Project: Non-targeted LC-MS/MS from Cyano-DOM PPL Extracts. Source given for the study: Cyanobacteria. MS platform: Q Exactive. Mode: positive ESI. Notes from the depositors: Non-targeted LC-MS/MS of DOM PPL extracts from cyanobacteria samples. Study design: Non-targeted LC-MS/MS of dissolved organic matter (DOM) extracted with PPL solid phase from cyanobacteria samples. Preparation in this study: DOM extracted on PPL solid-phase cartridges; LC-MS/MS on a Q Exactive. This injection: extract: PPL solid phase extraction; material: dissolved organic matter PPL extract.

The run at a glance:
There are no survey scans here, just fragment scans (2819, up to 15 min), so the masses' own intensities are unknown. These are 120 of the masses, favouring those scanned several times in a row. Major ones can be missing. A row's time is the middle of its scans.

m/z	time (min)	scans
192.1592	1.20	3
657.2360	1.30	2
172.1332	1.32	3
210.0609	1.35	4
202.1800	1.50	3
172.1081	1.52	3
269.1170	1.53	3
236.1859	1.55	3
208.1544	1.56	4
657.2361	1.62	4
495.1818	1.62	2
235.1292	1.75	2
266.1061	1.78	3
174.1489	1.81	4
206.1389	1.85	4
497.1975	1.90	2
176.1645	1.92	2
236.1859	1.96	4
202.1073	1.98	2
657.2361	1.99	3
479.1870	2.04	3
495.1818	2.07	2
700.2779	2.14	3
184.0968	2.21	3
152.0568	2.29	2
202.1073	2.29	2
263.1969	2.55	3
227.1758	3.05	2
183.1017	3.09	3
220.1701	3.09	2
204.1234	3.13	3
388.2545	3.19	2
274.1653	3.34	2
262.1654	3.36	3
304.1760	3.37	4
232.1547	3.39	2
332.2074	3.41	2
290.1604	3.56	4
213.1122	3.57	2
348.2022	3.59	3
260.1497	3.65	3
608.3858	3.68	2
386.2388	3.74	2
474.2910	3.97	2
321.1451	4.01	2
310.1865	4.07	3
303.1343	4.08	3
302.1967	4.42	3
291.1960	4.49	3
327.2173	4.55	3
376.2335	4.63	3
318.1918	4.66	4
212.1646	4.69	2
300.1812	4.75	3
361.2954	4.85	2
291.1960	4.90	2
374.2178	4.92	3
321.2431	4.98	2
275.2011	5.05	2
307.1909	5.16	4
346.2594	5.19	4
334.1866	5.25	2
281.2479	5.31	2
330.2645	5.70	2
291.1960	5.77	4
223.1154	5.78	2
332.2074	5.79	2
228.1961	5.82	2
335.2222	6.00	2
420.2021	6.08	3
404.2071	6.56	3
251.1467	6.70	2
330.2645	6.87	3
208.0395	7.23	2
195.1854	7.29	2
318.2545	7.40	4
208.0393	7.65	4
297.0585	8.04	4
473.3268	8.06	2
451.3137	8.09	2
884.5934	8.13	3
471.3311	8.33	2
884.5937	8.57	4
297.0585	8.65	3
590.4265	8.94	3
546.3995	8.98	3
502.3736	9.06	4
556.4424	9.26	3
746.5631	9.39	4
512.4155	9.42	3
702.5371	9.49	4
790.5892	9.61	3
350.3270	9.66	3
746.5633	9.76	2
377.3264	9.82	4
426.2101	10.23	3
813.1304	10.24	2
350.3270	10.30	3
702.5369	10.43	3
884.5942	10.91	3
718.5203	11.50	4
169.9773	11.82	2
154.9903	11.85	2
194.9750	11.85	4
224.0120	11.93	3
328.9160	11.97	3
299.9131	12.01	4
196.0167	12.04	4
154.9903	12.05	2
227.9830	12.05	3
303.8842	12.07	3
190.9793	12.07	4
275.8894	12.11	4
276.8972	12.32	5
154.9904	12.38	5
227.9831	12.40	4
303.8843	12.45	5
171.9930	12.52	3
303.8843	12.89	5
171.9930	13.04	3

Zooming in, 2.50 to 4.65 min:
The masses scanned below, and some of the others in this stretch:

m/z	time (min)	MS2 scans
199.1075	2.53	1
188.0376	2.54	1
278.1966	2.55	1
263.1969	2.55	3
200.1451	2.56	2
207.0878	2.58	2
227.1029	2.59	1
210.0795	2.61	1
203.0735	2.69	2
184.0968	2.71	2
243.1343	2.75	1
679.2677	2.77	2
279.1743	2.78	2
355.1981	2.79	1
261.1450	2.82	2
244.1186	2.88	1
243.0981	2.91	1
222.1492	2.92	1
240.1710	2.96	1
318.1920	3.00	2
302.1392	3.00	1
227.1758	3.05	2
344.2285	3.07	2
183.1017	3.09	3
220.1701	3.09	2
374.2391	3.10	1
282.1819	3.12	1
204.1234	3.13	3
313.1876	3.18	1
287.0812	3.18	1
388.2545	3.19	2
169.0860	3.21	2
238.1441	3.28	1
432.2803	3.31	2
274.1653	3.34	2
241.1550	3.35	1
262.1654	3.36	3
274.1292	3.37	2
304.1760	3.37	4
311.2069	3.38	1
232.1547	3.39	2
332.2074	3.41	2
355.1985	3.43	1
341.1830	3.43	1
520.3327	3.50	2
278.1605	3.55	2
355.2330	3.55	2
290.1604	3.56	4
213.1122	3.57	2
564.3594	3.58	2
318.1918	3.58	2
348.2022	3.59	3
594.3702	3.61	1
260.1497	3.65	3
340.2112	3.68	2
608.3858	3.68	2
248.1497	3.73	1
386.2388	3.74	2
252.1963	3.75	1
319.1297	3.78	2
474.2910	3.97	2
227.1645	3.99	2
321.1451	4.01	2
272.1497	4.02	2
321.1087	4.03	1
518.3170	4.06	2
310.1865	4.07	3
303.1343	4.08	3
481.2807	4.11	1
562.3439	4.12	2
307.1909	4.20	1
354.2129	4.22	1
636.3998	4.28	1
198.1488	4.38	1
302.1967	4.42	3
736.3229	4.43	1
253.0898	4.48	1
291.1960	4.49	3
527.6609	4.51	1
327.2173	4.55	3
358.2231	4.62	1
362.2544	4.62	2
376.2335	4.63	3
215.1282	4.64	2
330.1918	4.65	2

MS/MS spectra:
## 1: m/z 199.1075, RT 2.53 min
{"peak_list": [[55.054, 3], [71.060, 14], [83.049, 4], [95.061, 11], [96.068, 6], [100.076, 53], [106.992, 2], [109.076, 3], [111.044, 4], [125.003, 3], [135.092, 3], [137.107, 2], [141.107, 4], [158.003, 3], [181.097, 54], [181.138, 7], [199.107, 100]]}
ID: Ion formula probably C9H15N2O3+.
Peaks:
- 55.054 C4H7+
- 71.060 C3H7N2+
- 83.049 C5H7O+
- 95.061 C5H7N2+
- 100.076 C5H10NO+ loss of C4H5NO2
- 109.076 C6H9N2+ loss of C3H6O3
- 111.044 C6H7O2+ loss of C3H8N2O
- 135.092 C8H11N2+ loss of CH2O2 + H2O
- 137.107 C8H13N2+ loss of CH2O3
- 181.097 C9H13N2O2+ loss of H2O
- 199.107 C9H15N2O3+ precursor

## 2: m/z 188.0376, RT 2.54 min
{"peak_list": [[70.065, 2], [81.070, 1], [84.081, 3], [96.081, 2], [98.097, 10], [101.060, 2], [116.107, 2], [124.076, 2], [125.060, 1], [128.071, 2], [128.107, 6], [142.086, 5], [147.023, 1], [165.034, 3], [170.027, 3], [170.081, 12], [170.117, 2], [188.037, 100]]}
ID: Ion formula probably C7H10NO3S+. This spectrum alone may not be enough to confirm it.

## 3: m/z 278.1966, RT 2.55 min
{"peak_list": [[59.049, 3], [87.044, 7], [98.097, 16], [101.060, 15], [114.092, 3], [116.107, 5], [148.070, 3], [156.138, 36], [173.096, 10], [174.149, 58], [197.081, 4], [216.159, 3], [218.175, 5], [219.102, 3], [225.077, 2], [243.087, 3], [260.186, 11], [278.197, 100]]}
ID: Ion formula probably C13H28NO5+.
Peaks:
- 59.049 C3H7O+
- 87.044 C4H7O2+
- 98.097 C6H12N+
- 101.060 C5H9O2+
- 114.092 C6H12NO+
- 116.107 C6H14NO+
- 156.138 C9H18NO+
- 174.149 C9H20NO2+
- 216.159 C11H22NO3+ loss of C2H6O2
- 218.175 C11H24NO3+ loss of C2H4O2
- 260.186 C13H26NO4+ loss of H2O
- 278.197 C13H28NO5+ precursor

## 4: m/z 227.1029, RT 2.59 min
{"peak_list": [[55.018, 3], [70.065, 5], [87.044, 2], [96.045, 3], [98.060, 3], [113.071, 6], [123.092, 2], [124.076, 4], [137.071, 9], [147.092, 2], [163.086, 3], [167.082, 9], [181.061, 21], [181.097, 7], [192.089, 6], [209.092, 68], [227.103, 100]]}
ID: Likely formula C10H14N2O4 ([M+H]+, ion C10H15N2O4+).
Peaks:
- 70.065 C4H8N+
- 96.045 C5H6NO+
- 113.071 C5H9N2O+
- 124.076 C7H10NO+
- 137.071 C7H9N2O+ loss of C3H6O3
- 167.082 C8H11N2O2+ loss of C2H4O2
- 181.061 C8H9N2O3+ loss of C2H6O
- 181.097 C9H13N2O2+ loss of CH2O2
- 209.092 C10H13N2O3+ loss of H2O
- 227.103 C10H15N2O4+ precursor

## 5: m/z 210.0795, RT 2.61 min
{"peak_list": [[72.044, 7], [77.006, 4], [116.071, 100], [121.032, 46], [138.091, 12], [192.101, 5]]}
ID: Likely formula C7H15NO4S ([M+H]+, ion C7H16NO4S+).
Peaks:
- 72.044 C3H6NO+
- 77.006 C2H5OS+
- 116.071 C5H10NO2+ loss of C2H6O2S
- 121.032 C4H9O2S+ loss of C3H7NO2

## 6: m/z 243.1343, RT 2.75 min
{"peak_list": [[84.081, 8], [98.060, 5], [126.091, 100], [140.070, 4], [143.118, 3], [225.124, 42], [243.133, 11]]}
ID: Likely formula C11H18N2O4 ([M+H]+, ion C11H19N2O4+).
Peaks:
- 84.081 C5H10N+
- 98.060 C5H8NO+
- 126.091 C7H12NO+
- 140.070 C7H10NO2+
- 225.124 C11H17N2O3+ loss of H2O
- 243.133 C11H19N2O4+ precursor
Possible structures for C11H18N2O4 [M+H]+ (probability):
- 4-oxo-4-[3-(2-oxopyrrolidin-1-yl)propylamino]butanoic acid, O=C(O)CCC(=O)NCCCN1CCCC1=O (in silico), p=0.21
- not listed, p=0.79

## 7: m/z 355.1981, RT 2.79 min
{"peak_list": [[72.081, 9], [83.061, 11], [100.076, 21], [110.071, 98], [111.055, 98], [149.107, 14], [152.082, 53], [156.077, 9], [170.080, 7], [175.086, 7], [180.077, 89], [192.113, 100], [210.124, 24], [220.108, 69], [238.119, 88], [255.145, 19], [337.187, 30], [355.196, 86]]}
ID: Likely formula C16H26N4O5 ([M+H]+, ion C16H27N4O5+). Class: Carboxylic acids and derivatives.
Peaks:
- 72.081 C4H10N+
- 83.061 C4H7N2+
- 100.076 C5H10NO+
- 110.071 C5H8N3+
- 111.055 C5H7N2O+
- 149.107 C9H13N2+
- 152.082 C7H10N3O+
- 156.077 C6H10N3O2+
- 175.086 C10H11N2O+
- 180.077 C8H10N3O2+
- 192.113 C10H14N3O+
- 210.124 C10H16N3O2+
- 220.108 C11H14N3O2+
- 238.119 C11H16N3O3+
- 255.145 C11H19N4O3+
- 337.187 C16H25N4O4+ loss of H2O
- 355.196 C16H27N4O5+ precursor
Possible structures for C16H26N4O5 [M+H]+ (probability):
- CCC(O)CC(=O)NC(Cc1cnc[nH]1)C(=O)NC(C(=O)O)C(C)C (in silico), p=0.16
- not listed, p=0.84

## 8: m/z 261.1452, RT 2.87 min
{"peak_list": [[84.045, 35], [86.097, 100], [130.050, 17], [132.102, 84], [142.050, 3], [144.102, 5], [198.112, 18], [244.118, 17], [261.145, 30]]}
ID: [M+H]+, C11H20N2O5, C(O)(CCC(N)C(=O)O)=NC(CC(C)C)C(=O)O, gamma-Glutamylleucine [level 2] Stereochemistry is not determined. (Carboxylic acids and derivatives).
Peaks:
- 84.045 C4H6NO+
- 86.097 C5H12N+
- 130.050 C5H8NO3+
- 132.102 C6H14NO2+
- 142.050 C6H8NO3+
- 198.112 C10H16NO3+ loss of CH5NO2
- 244.118 C11H18NO5+ loss of NH3
- 261.145 C11H21N2O5+ precursor

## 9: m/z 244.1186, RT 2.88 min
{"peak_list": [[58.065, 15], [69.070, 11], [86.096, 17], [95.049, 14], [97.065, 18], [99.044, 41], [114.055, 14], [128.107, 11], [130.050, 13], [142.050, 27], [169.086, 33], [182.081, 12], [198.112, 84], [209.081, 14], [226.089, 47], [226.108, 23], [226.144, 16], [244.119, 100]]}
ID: Elutes with scan 8, and together they fit one molecule, C11H20N2O5, as [M+H]+ there and [M+H-NH3]+ here. So this ion is probably C11H18NO5+.
Peaks:
- 58.065 C3H8N+
- 69.070 C5H9+
- 86.096 C5H12N+
- 95.049 C6H7O+
- 97.065 C6H9O+
- 99.044 C5H7O2+
- 114.055 C5H8NO2+
- 128.107 C7H14NO+
- 130.050 C5H8NO3+
- 142.050 C6H8NO3+
- 169.086 C9H13O3+ loss of C2H5NO2
- 182.081 C9H12NO3+ loss of C2H6O2
- 198.112 C10H16NO3+ loss of CH2O2
- 209.081 C11H13O4+ loss of H2O + NH3
- 226.108 C11H16NO4+ loss of H2O
- 244.119 C11H18NO5+ precursor
Possible structures for C11H17NO5 [M+H]+ (probability):
- 2-(hex-2-enoylamino)pentanedioic acid, CCCC=CC(=O)NC(CCC(=O)O)C(=O)O (in silico), p=0.12
- CC(C)C(NC(=O)CC=CCC(=O)O)C(=O)O (in silico), p=0.05
- not listed, p=0.83

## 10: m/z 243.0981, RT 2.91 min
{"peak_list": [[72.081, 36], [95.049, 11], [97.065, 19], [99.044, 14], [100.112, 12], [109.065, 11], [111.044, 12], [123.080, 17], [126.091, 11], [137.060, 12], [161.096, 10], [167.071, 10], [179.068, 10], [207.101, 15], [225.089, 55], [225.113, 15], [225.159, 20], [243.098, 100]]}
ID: Ion formula probably C10H15N2O5+. Another ion of the same compound would help confirm this.
Peaks:
- 72.081 C4H10N+
- 95.049 C6H7O+
- 97.065 C6H9O+
- 99.044 C5H7O2+
- 109.065 C7H9O+
- 111.044 C6H7O2+
- 123.080 C8H11O+
- 126.091 C7H12NO+
- 137.060 C8H9O2+
- 167.071 C9H11O3+ loss of CH4N2O2
- 243.098 C10H15N2O5+ precursor

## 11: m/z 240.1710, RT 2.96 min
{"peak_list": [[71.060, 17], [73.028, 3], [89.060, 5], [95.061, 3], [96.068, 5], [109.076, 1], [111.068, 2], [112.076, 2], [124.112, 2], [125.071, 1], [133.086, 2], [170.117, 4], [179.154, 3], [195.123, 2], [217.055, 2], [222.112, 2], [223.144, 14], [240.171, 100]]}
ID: Composition C12H22N3O2+; not identified further.
Peaks:
- 71.060 C3H7N2+
- 73.028 C3H5O2+
- 95.061 C5H7N2+
- 109.076 C6H9N2+
- 112.076 C6H10NO+
- 124.112 C8H14N+
- 125.071 C6H9N2O+
- 170.117 C9H16NO2+ loss of C3H6N2
- 179.154 C11H19N2+ loss of CH3NO2
- 223.144 C12H19N2O2+ loss of NH3
- 240.171 C12H22N3O2+ precursor

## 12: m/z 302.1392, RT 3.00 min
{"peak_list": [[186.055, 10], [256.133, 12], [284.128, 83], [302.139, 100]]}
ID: Likely formula C17H19NO4 ([M+H]+, ion C17H20NO4+).
Peaks:
- 186.055 C11H8NO2+
- 256.133 C16H18NO2+ loss of CH2O2
- 284.128 C17H18NO3+ loss of H2O
- 302.139 C17H20NO4+ precursor

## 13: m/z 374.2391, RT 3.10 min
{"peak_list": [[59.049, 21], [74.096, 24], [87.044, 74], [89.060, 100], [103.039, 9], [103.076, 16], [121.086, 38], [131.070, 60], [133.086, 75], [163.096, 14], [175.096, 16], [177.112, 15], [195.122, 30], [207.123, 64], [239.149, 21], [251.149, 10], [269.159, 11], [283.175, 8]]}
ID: Composition C15H36NO9+; not identified further.
Peaks:
- 59.049 C3H7O+
- 87.044 C4H7O2+
- 89.060 C4H9O2+
- 103.039 C4H7O3+
- 103.076 C5H11O2+
- 121.086 C5H13O3+
- 131.070 C6H11O3+
- 133.086 C6H13O3+
- 163.096 C7H15O4+
- 175.096 C8H15O4+
- 177.112 C8H17O4+
- 195.122 C8H19O5+
- 239.149 C10H23O6+
- 269.159 C11H25O7+
- 283.175 C12H27O7+ loss of C3H9NO2

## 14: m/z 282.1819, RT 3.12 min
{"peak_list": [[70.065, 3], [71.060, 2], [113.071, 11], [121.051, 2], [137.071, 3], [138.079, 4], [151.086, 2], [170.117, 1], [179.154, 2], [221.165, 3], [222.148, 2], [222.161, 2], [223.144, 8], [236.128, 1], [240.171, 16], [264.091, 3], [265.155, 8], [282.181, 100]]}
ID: Formula C14H23N3O3 ([M+H]+), rings plus double bonds: 5. No structure assigned.
Peaks:
- 70.065 C4H8N+
- 71.060 C3H7N2+
- 113.071 C5H9N2O+
- 137.071 C7H9N2O+
- 138.079 C7H10N2O+•
- 151.086 C8H11N2O+
- 170.117 C9H16NO2+
- 179.154 C11H19N2+
- 221.165 C13H21N2O+ loss of CH3NO2
- 222.148 C13H20NO2+ loss of CH4N2O
- 222.161 C12H20N3O+ loss of C2H4O2
- 223.144 C12H19N2O2+ loss of C2H5NO
- 236.128 C13H18NO3+ loss of CH6N2
- 240.171 C12H22N3O2+ loss of C2H2O
- 265.155 C14H21N2O3+ loss of NH3
- 282.181 C14H24N3O3+ precursor

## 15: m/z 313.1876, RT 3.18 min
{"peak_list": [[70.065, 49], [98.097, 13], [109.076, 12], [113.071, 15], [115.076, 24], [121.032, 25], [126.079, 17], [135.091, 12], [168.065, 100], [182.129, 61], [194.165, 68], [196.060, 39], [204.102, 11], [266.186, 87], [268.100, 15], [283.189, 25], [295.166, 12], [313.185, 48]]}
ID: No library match. No formula scored well. Fragments with one fitting formula: 135.091 C8H11N2+, 113.071 C5H9N2O+, 109.076 C6H9N2+, 98.097 C6H12N+, 70.065 C4H8N+. Possible markers: 70.065 (proline immonium).

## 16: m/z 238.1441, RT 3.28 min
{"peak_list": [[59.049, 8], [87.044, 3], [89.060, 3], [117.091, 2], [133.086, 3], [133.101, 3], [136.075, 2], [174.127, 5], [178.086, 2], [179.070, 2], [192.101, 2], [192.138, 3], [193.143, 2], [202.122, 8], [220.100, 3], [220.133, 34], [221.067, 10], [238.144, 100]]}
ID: Likely formula C13H19NO3 ([M+H]+, ion C13H20NO3+).
Peaks:
- 59.049 C3H7O+
- 87.044 C4H7O2+
- 117.091 C6H13O2+
- 133.101 C10H13+
- 136.075 C8H10NO+
- 174.127 C12H16N+ loss of CH2O2 + H2O
- 178.086 C10H12NO2+ loss of C3H8O
- 179.070 C10H11O3+ loss of C3H9N
- 192.101 C11H14NO2+ loss of C2H6O
- 192.138 C12H18NO+ loss of CH2O2
- 202.122 C13H16NO+ loss of 2 H2O
- 220.133 C13H18NO2+ loss of H2O
- 238.144 C13H20NO3+ precursor

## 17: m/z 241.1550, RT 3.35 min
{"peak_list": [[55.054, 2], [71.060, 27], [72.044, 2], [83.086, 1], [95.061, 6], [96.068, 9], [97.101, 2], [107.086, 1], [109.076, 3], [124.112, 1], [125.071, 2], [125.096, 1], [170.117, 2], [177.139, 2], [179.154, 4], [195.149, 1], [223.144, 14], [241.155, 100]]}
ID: Composition C12H21N2O3+; not identified further.
Peaks:
- 55.054 C4H7+
- 71.060 C3H7N2+
- 72.044 C3H6NO+
- 83.086 C6H11+
- 95.061 C5H7N2+
- 97.101 C7H13+
- 107.086 C8H11+
- 109.076 C6H9N2+
- 124.112 C8H14N+
- 125.071 C6H9N2O+
- 170.117 C9H16NO2+ loss of C3H5NO
- 177.139 C11H17N2+ loss of CH2O2 + H2O
- 179.154 C11H19N2+ loss of CH2O3
- 223.144 C12H19N2O2+ loss of H2O
- 241.155 C12H21N2O3+ precursor

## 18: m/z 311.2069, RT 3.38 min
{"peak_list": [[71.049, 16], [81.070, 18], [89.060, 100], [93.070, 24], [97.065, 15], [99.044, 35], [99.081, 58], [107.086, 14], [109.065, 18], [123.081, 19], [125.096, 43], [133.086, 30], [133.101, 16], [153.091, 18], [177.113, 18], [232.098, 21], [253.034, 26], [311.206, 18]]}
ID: Ion formula probably C14H31O7+.
Peaks:
- 71.049 C4H7O+
- 81.070 C6H9+
- 89.060 C4H9O2+
- 93.070 C7H9+
- 97.065 C6H9O+
- 99.044 C5H7O2+
- 99.081 C6H11O+
- 107.086 C8H11+
- 109.065 C7H9O+
- 123.081 C8H11O+
- 125.096 C8H13O+
- 133.086 C6H13O3+
- 133.101 C10H13+
- 153.091 C9H13O2+
- 177.113 C8H17O4+
- 311.206 C14H31O7+ precursor
Possible structures for C14H30O7 [M+H]+ (probability):
- CCC(CO)(CO)COCCOCCOCCOCCO, p=0.26
- not listed, p=0.74

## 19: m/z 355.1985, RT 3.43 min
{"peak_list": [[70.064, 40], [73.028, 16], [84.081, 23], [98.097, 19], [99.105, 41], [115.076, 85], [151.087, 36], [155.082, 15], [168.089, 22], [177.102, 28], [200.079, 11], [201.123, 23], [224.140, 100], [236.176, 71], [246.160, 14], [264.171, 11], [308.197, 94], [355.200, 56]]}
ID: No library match. Tentative formulas, best first: C16H27N4O5+, score 0.24. Fragments with one fitting formula: 115.076 C6H11O2+, 98.097 C6H12N+, 84.081 C5H10N+, 73.028 C3H5O2+, 70.064 C4H8N+. Possible markers: 84.081 (lysine or pipecolate immonium), 70.064 (proline immonium).

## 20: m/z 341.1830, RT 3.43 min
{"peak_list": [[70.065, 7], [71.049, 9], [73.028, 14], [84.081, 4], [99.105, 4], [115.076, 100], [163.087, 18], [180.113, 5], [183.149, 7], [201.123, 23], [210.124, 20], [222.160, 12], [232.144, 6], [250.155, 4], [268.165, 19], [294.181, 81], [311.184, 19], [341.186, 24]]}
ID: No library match. Tentative formulas, best first: C15H25N4O5+, score 0.20. Fragments with one fitting formula: 115.076 C6H11O2+, 73.028 C3H5O2+, 70.065 C4H8N+.

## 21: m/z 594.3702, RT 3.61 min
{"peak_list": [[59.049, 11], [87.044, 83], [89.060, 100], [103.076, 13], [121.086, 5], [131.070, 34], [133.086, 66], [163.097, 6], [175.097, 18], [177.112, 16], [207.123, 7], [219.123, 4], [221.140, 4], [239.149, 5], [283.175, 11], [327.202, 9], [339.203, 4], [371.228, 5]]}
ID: Likely formula C25H52O14 ([M+NH4]+, ion C25H56NO14+).
Peaks:
- 59.049 C3H7O+
- 87.044 C4H7O2+
- 89.060 C4H9O2+
- 103.076 C5H11O2+
- 121.086 C5H13O3+
- 131.070 C6H11O3+
- 133.086 C6H13O3+
- 163.097 C7H15O4+
- 175.097 C8H15O4+
- 177.112 C8H17O4+
- 207.123 C9H19O5+
- 219.123 C10H19O5+
- 239.149 C10H23O6+
- 283.175 C12H27O7+
- 327.202 C14H31O8+
- 371.228 C16H35O9+

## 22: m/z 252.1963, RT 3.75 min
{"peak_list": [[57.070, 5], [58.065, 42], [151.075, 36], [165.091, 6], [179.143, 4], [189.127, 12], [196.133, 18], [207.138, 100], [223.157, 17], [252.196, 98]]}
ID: Composition C15H26NO2+; not identified further.
Peaks:
- 57.070 C4H9+
- 58.065 C3H8N+
- 151.075 C9H11O2+
- 165.091 C10H13O2+ loss of C5H13N
- 189.127 C13H17O+
- 196.133 C11H18NO2+ loss of C4H8
- 207.138 C13H19O2+ loss of C2H7N
- 223.157 C13H21NO2+•
- 252.196 C15H26NO2+ precursor

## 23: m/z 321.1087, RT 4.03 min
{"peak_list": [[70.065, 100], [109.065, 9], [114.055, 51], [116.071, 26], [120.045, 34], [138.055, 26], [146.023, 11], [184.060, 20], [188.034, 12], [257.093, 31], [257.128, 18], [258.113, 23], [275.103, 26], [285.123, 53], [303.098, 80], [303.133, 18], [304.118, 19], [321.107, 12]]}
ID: Likely formula C15H16N2O6 ([M+H]+, ion C15H17N2O6+). Class: Carboxylic acids and derivatives.
Peaks:
- 70.065 C4H8N+
- 109.065 C7H9O+
- 114.055 C5H8NO2+
- 116.071 C5H10NO2+
- 120.045 C7H6NO+
- 138.055 C7H8NO2+
- 184.060 C8H10NO4+
- 188.034 C10H6NO3+
- 257.093 C14H13N2O3+ loss of CH2O2 + H2O
- 275.103 C14H15N2O4+ loss of CH2O2
- 303.098 C15H15N2O5+ loss of H2O
- 321.107 C15H17N2O6+ precursor
Possible structures for C15H16N2O6 [M+H]+ (probability):
- O=C(CC(=O)N1CCCC1C(=O)O)Nc1ccccc1C(=O)O (in silico), p=0.21
- not listed, p=0.79

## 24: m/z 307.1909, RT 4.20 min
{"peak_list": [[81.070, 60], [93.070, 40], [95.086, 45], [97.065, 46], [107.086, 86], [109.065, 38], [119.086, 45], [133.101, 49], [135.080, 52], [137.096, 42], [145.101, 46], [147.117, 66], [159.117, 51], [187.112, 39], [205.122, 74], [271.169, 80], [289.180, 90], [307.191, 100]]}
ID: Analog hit: FA 18:2;O3 | [M+H-2H2O]+ | delta +13.9793 | +O -H2. That gives C18H27O4+. The scaffold is a hypothesis.
Peaks:
- 81.070 C6H9+
- 93.070 C7H9+
- 95.086 C7H11+
- 97.065 C6H9O+
- 107.086 C8H11+
- 109.065 C7H9O+
- 119.086 C9H11+
- 133.101 C10H13+
- 135.080 C9H11O+
- 137.096 C9H13O+
- 145.101 C11H13+
- 147.117 C11H15+
- 159.117 C12H15+
- 187.112 C13H15O+
- 271.169 C18H23O2+ loss of 2 H2O
- 289.180 C18H25O3+ loss of H2O
- 307.191 C18H27O4+ precursor

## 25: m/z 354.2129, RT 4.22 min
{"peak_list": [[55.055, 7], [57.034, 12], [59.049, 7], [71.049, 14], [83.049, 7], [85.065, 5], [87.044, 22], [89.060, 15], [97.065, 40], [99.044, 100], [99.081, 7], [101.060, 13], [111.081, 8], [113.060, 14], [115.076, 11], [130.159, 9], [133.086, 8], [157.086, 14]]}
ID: Likely formula C15H28O8 ([M+NH4]+, ion C15H32NO8+).
Peaks:
- 55.055 C4H7+
- 57.034 C3H5O+
- 59.049 C3H7O+
- 71.049 C4H7O+
- 83.049 C5H7O+
- 85.065 C5H9O+
- 87.044 C4H7O2+
- 89.060 C4H9O2+
- 97.065 C6H9O+
- 99.044 C5H7O2+
- 99.081 C6H11O+
- 101.060 C5H9O2+
- 111.081 C7H11O+
- 113.060 C6H9O2+
- 115.076 C6H11O2+
- 133.086 C6H13O3+
- 157.086 C8H13O3+

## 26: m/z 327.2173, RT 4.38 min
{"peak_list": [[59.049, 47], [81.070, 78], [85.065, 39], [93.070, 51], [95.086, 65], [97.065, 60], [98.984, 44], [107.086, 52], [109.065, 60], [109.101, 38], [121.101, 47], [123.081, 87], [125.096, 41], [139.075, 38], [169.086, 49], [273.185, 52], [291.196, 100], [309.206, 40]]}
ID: Likely formula C18H30O5 ([M+H]+, ion C18H31O5+).
Peaks:
- 59.049 C3H7O+
- 81.070 C6H9+
- 85.065 C5H9O+
- 93.070 C7H9+
- 95.086 C7H11+
- 97.065 C6H9O+
- 107.086 C8H11+
- 109.065 C7H9O+
- 109.101 C8H13+
- 121.101 C9H13+
- 123.081 C8H11O+
- 125.096 C8H13O+
- 139.075 C8H11O2+
- 169.086 C9H13O3+
- 273.185 C18H25O2+ loss of 3 H2O
- 291.196 C18H27O3+ loss of 2 H2O
- 309.206 C18H29O4+ loss of H2O

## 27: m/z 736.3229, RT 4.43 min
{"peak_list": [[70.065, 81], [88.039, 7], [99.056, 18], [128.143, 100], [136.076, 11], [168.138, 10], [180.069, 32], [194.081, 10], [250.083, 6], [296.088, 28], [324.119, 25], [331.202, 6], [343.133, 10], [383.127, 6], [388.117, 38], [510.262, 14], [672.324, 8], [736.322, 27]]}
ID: Likely formula C34H49N5O11S ([M+H]+, ion C34H50N5O11S+).
Peaks:
- 70.065 C4H8N+
- 88.039 C3H6NO2+
- 99.056 C4H7N2O+
- 128.143 C8H18N+
- 136.076 C8H10NO+
- 168.138 C10H18NO+
- 180.069 C6H14NO3S+
- 194.081 C10H12NO3+
- 250.083 C11H12N3O4+
- 296.088 C12H14N3O6+
- 324.119 C14H18N3O6+
- 331.202 C19H27N2O3+
- 736.322 C34H50N5O11S+ precursor
Possible structures for C34H49N5O11S [M+H]+ (probability):
- CCCCCCCC(N)C(O)C(=O)NC(Cc1ccc(O)cc1)C(=O)N(C)C(CC[S+](C)[O-])C(=O)NC(Cc1ccc(O)c([N+](=O)[O-])c1)C(=O)O (in silico), p=0.14
- not listed, p=0.86

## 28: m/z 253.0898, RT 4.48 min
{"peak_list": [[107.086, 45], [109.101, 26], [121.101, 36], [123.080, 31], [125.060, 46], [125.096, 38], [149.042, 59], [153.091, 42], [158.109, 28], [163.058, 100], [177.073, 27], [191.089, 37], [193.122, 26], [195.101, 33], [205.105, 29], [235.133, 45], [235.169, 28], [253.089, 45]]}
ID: Ion formula probably C13H17O3S+. A better scan would help confirm this.
Peaks:
- 107.086 C8H11+
- 109.101 C8H13+
- 121.101 C9H13+
- 123.080 C8H11O+
- 125.060 C7H9O2+
- 125.096 C8H13O+
- 149.042 C9H9S+
- 153.091 C9H13O2+ loss of C4H4OS
- 158.109 C12H14+•
- 163.058 C10H11S+ loss of C3H6O3
- 177.073 C11H13S+ loss of C2H4O3
- 191.089 C12H15S+ loss of CH2O3
- 193.122 C12H17O2+ loss of COS
- 195.101 C11H15O3+ loss of C2H2S
- 253.089 C13H17O3S+ precursor

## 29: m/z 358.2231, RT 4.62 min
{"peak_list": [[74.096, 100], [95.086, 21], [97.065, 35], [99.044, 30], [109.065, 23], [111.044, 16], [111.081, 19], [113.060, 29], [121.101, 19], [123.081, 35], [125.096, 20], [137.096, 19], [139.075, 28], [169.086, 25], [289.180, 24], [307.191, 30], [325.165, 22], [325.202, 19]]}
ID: Ion formula probably C18H32NO6+.
Peaks:
- 95.086 C7H11+
- 97.065 C6H9O+
- 99.044 C5H7O2+
- 109.065 C7H9O+
- 111.044 C6H7O2+
- 111.081 C7H11O+
- 113.060 C6H9O2+
- 121.101 C9H13+
- 123.081 C8H11O+
- 125.096 C8H13O+
- 137.096 C9H13O+
- 139.075 C8H11O2+
- 169.086 C9H13O3+

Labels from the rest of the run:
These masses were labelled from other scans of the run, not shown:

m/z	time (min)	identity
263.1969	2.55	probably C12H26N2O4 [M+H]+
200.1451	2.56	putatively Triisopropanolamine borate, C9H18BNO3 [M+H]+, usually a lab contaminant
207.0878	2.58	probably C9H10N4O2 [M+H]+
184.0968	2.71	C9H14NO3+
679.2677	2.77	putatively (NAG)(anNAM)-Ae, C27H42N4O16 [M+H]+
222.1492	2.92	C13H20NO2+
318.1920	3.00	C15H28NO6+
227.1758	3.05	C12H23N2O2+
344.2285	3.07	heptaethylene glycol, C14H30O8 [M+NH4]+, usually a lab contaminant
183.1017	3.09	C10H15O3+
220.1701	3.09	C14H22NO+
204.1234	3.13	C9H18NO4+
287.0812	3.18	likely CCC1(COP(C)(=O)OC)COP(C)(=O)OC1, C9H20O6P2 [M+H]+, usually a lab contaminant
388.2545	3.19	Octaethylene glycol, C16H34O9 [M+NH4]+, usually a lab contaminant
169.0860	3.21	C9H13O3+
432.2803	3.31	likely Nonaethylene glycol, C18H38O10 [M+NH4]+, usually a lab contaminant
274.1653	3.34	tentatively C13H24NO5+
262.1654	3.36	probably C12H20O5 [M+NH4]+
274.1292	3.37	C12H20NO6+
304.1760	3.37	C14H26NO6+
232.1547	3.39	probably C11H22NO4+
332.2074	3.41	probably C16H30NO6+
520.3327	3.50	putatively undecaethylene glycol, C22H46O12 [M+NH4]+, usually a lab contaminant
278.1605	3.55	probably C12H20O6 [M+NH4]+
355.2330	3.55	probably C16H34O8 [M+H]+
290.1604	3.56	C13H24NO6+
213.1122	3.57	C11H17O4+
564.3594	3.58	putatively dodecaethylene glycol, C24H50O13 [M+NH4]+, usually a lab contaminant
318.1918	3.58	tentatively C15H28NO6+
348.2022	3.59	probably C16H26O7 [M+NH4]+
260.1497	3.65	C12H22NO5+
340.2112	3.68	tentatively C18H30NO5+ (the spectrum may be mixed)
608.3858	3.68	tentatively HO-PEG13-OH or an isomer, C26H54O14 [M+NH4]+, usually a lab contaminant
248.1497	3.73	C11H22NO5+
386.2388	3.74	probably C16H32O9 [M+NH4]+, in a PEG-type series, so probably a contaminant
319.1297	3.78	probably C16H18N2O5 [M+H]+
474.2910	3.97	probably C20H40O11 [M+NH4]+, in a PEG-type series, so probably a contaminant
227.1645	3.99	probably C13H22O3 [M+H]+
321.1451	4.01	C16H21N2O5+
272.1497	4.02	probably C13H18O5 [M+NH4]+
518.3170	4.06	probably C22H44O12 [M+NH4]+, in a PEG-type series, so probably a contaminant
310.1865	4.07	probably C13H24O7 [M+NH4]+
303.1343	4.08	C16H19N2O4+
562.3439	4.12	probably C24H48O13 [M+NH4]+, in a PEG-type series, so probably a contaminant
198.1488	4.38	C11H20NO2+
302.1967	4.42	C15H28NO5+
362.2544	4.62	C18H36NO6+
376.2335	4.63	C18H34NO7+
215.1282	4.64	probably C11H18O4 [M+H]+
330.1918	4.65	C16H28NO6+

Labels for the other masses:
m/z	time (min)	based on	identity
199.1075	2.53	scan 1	tentatively C9H15N2O3+
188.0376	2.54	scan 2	tentatively C7H10NO3S+
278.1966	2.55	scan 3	tentatively C13H28NO5+
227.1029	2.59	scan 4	probably C10H14N2O4 [M+H]+
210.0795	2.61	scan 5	probably C7H15NO4S [M+H]+
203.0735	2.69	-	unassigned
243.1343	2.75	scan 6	probably C11H18N2O4 [M+H]+
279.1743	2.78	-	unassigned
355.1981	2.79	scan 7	probably C16H26N4O5 [M+H]+
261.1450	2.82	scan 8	putatively gamma-Glutamylleucine or an isomer, C11H20N2O5 [M+H]+
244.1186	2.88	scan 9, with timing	probably [M+H-NH3]+ of the molecule that gives 261.1450 (putatively gamma-Glutamylleucine or an isomer)
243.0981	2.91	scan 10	tentatively C10H15N2O5+
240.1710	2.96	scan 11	C12H22N3O2+
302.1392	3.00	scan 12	probably C17H19NO4 [M+H]+
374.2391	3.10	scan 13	C15H36NO9+
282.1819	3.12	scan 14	probably C14H23N3O3 [M+H]+
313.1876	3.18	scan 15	unassigned
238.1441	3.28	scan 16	probably C13H19NO3 [M+H]+
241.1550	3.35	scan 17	C12H21N2O3+
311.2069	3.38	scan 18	tentatively C14H31O7+
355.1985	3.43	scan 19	unassigned
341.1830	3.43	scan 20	unassigned
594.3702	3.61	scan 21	probably C25H52O14 [M+NH4]+
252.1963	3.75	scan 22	C15H26NO2+
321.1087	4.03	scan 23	probably C15H16N2O6 [M+H]+
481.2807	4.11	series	probably a PEG-type polymer or detergent, one of a series 44.026 Da apart in neutral mass
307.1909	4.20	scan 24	C18H27O4+
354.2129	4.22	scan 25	probably C15H28O8 [M+NH4]+
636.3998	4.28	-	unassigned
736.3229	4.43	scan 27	probably C34H49N5O11S [M+H]+
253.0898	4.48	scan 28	tentatively C13H17O3S+
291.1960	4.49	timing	probably [M+H-2H2O]+ of the molecule that gives 327.2173 (C18H30O5)
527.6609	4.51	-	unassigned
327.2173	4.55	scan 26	probably C18H30O5 [M+H]+
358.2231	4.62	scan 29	tentatively C18H32NO6+

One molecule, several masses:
- At 2.82 min, 2 masses probably come from one molecule, putatively gamma-Glutamylleucine or an isomer (C11H20N2O5): 261.1450 [M+H]+ and 244.1186 [M+H-NH3]+.
- At 4.55 min, 2 masses probably come from one molecule, C18H30O5: 327.2173 [M+H]+ and 291.1960 [M+H-2H2O]+.